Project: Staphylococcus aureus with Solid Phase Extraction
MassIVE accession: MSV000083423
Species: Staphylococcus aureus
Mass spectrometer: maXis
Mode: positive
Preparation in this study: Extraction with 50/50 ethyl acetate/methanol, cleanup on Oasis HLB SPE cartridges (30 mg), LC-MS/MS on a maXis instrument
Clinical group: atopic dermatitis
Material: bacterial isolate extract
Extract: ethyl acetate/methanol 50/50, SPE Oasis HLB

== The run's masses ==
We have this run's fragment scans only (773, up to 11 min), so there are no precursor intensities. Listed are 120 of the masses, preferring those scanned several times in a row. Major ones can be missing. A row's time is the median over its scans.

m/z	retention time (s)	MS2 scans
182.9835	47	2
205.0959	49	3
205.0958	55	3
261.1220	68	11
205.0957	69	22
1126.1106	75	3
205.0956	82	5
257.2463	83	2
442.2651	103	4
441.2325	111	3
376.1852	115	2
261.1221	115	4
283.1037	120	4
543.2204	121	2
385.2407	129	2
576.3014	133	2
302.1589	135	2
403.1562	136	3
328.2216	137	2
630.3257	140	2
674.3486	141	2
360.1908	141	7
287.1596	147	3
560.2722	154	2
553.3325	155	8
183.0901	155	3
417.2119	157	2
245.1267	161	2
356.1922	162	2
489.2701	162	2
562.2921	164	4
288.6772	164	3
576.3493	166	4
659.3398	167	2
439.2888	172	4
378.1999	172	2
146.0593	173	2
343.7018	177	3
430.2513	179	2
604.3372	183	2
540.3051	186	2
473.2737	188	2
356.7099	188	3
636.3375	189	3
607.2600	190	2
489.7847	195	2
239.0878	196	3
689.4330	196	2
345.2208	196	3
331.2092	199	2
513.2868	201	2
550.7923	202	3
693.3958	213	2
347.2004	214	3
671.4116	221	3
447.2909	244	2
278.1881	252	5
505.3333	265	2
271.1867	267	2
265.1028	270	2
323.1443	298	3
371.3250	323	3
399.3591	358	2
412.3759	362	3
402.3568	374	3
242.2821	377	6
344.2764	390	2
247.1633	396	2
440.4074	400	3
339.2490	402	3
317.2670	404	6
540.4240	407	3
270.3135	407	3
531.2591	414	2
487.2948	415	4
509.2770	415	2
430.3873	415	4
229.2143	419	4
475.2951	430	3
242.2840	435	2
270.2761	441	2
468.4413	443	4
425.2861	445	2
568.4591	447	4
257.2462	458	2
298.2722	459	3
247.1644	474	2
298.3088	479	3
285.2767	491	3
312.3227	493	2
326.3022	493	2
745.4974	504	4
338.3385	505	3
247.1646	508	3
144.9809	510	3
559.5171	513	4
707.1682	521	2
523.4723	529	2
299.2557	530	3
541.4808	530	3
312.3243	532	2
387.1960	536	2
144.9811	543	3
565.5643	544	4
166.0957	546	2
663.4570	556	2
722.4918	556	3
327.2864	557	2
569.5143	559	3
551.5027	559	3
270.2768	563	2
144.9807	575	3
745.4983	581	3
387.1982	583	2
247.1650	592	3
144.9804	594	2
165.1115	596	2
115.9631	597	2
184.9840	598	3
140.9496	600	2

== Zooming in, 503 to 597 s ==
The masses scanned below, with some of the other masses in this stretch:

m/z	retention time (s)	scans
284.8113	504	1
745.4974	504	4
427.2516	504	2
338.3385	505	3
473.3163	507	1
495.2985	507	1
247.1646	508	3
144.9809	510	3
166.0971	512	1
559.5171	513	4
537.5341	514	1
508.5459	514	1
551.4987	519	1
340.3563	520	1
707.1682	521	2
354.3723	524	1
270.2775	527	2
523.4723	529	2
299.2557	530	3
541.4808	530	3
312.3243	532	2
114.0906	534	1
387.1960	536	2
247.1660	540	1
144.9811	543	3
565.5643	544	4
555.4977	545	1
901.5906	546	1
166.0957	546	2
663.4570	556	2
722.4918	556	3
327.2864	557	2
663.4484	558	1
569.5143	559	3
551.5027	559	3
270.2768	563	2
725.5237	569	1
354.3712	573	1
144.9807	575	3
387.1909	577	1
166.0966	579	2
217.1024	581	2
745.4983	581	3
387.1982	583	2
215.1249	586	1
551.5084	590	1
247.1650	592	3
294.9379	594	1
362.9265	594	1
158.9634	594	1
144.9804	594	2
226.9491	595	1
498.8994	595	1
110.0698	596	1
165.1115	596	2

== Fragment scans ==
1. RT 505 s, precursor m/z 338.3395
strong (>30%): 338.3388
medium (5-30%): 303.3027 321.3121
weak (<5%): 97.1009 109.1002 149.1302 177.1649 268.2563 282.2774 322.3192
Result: C22H44NO+; most likely C22H43NO as [M+H]+. No structure assigned. Class: Fatty Acyls.
Annotated peaks:
  97.1009: C7H13+
  109.1002: C8H13+
  149.1302: C11H17+
  177.1649: C13H21+
  282.2774: C18H36NO+
  303.3027: C22H39+
  321.3121: C22H41O+
  338.3388: C22H44NO+ (precursor)

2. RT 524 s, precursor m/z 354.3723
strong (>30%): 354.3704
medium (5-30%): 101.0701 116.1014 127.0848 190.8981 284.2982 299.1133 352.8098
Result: Tentative composition C23H48NO+. A better scan would help confirm this.

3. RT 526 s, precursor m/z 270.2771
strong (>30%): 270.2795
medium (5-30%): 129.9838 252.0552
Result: Tentative composition C17H36NO+. Possibly formed in the source.

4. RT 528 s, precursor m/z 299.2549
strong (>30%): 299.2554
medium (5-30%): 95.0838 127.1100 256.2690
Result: Tentative composition C18H35O3+.
Annotated peaks:
  95.0838: C7H11+
  127.1100: C8H15O+
  299.2554: C18H35O3+ (precursor)

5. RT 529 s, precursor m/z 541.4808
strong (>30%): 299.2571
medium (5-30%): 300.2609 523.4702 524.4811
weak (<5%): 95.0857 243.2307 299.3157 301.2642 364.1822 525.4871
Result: C33H65O5+; most likely C33H64O5 as [M+H]+. No structure assigned. Class: Glycerolipids.
Annotated peaks:
  299.2571: C18H35O3+
  523.4702: C33H63O4+

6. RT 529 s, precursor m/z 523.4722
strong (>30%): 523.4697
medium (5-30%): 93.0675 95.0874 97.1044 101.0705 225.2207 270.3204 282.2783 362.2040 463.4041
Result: Tentative composition C33H63O4+. Another ion of the same compound would help confirm this.

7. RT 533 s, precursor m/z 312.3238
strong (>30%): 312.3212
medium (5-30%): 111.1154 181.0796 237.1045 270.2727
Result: Tentative composition C20H42NO+. A better scan would help confirm this.

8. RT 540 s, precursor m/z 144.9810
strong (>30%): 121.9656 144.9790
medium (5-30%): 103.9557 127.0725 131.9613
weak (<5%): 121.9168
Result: Likely inorganic or metal-containing ion.

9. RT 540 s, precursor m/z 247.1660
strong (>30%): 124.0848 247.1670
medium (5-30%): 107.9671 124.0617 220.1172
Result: Tentative composition C12H19N6+. A better scan would help confirm this.
Annotated peaks:
  124.0848: C6H10N3+
  247.1670: C12H19N6+ (precursor)

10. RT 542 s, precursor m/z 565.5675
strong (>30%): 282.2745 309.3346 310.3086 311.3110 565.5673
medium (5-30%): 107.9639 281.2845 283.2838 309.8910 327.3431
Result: Composition C36H73N2O2+; not identified further. A better scan would help confirm this. Some main peaks are unassigned, so the spectrum may be mixed.

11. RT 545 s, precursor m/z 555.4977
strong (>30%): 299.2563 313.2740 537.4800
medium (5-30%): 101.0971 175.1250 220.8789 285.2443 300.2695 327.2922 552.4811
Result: Tentative composition C34H67O5+.
Annotated peaks:
  101.0971: C6H13O+
  285.2443: C17H33O3+
  299.2563: C18H35O3+
  313.2740: C19H37O3+
  537.4800: C34H65O4+

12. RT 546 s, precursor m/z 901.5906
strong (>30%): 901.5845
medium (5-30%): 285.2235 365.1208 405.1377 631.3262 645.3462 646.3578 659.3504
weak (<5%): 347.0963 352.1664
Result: No formula scored well. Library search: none.

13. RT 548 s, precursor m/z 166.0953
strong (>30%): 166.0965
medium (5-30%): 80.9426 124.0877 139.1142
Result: Composition C8H12N3O+; not identified further. A better scan would help confirm this.

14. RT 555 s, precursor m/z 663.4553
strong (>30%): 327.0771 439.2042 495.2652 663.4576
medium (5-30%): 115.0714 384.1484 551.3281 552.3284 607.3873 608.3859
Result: Composition C42H64O4P+; not identified further. Class: Organic phosphoric acids and derivatives.
Annotated peaks:
  439.2042: C26H32O4P+
  495.2652: C30H40O4P+
  551.3281: C34H48O4P+
  607.3873: C38H56O4P+
  663.4576: C42H64O4P+ (precursor)

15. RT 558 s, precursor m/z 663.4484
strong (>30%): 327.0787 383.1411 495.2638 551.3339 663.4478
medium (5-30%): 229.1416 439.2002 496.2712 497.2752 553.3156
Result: C42H64O4P+; most likely C42H63O4P as [M+H]+. No structure assigned.

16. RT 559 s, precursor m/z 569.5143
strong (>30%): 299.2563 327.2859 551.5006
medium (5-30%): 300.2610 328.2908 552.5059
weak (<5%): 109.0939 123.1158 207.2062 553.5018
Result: Tentative composition C35H69O5+.
Annotated peaks:
  299.2563: C18H35O3+
  327.2859: C20H39O3+
  551.5006: C35H67O4+

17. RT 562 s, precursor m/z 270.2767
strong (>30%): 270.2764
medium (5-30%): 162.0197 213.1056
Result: Tentative composition C17H36NO+. A better scan would help confirm this.

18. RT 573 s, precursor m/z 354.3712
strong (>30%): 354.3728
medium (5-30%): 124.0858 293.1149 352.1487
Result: Tentative composition C23H48NO+. A better scan would help confirm this.

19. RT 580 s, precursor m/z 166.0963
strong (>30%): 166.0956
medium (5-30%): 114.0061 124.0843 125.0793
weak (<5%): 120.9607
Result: Tentative composition C8H12N3O+. A better scan would help confirm this.

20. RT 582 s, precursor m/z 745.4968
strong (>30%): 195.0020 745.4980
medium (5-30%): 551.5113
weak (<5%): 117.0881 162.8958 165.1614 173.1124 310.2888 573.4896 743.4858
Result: C38H75NaO10P+; most likely C38H75O10P as [M+Na]+. No structure assigned. Class: Glycerophospholipids.
Annotated peaks:
  195.0020: C3H9NaO6P+
  745.4980: C38H75NaO10P+ (precursor)

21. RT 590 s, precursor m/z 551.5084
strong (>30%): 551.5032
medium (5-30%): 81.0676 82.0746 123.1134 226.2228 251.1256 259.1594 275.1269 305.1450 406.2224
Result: Tentative composition C35H67O4+. A better scan would help confirm this.

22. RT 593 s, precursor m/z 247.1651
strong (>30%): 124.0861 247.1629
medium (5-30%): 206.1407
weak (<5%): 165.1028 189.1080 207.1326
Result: Tentative composition C12H19N6+. A better scan would help confirm this.
Annotated peaks:
  124.0861: C6H10N3+
  206.1407: C10H16N5+
  247.1629: C12H19N6+ (precursor)

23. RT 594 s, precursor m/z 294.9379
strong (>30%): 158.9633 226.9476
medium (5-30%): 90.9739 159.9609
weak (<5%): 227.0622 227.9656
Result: Likely salt cluster ion.

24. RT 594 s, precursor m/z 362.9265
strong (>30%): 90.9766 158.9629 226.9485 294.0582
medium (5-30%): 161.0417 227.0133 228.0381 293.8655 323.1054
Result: Likely salt cluster ion.

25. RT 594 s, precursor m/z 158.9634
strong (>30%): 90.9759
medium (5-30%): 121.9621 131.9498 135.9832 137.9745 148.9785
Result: Likely salt cluster ion.

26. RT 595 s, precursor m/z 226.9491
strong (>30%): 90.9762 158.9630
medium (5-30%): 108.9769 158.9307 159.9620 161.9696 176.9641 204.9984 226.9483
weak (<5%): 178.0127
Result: Likely salt cluster ion. A better scan would help confirm this.

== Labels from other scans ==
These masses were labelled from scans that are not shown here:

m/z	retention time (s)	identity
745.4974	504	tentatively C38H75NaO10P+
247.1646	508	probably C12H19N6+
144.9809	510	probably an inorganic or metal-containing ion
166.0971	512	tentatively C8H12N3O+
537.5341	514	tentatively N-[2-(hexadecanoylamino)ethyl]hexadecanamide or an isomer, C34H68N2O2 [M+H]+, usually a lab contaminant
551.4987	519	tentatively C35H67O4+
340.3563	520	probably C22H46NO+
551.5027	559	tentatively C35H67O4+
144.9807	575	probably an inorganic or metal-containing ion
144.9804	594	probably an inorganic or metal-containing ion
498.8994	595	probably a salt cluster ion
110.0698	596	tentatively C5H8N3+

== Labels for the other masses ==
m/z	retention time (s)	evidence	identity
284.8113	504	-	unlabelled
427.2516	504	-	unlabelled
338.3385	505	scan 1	probably C22H43NO [M+H]+
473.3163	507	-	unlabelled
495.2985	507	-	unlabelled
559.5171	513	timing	probably [M+Na]+ of the molecule that gives 537.5341 (tentatively N-[2-(hexadecanoylamino)ethyl]hexadecanamide or an isomer), usually a lab contaminant
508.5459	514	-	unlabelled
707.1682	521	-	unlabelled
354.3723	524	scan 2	tentatively C23H48NO+
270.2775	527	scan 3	tentatively C17H36NO+
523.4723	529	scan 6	tentatively C33H63O4+
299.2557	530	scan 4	tentatively C18H35O3+
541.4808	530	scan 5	probably C33H64O5 [M+H]+
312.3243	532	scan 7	tentatively C20H42NO+
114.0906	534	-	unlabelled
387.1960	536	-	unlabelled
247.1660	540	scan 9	tentatively C12H19N6+
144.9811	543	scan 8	probably an inorganic or metal-containing ion
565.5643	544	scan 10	probably C36H73N2O2+ (the spectrum may be mixed)
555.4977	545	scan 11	tentatively C34H67O5+
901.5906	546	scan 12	unlabelled
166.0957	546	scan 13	probably C8H12N3O+
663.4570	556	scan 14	C42H64O4P+
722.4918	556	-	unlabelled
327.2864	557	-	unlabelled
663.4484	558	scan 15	probably C42H63O4P [M+H]+
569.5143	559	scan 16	tentatively C35H69O5+
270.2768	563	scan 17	tentatively C17H36NO+
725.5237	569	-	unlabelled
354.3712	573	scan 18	tentatively C23H48NO+
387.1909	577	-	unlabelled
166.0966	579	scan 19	tentatively C8H12N3O+
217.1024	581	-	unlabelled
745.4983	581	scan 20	probably C38H75O10P [M+Na]+
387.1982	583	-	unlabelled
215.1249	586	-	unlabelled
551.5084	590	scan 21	tentatively C35H67O4+
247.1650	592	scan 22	tentatively C12H19N6+
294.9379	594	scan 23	probably a salt cluster ion
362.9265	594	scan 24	probably a salt cluster ion
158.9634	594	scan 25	probably a salt cluster ion
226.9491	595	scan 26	probably a salt cluster ion
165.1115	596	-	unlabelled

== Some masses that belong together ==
- At 514 s, 2 masses probably come from one molecule, tentatively N-[2-(hexadecanoylamino)ethyl]hexadecanamide or an isomer (C34H68N2O2), usually a lab contaminant: 537.5341 [M+H]+ and 559.5171 [M+Na]+.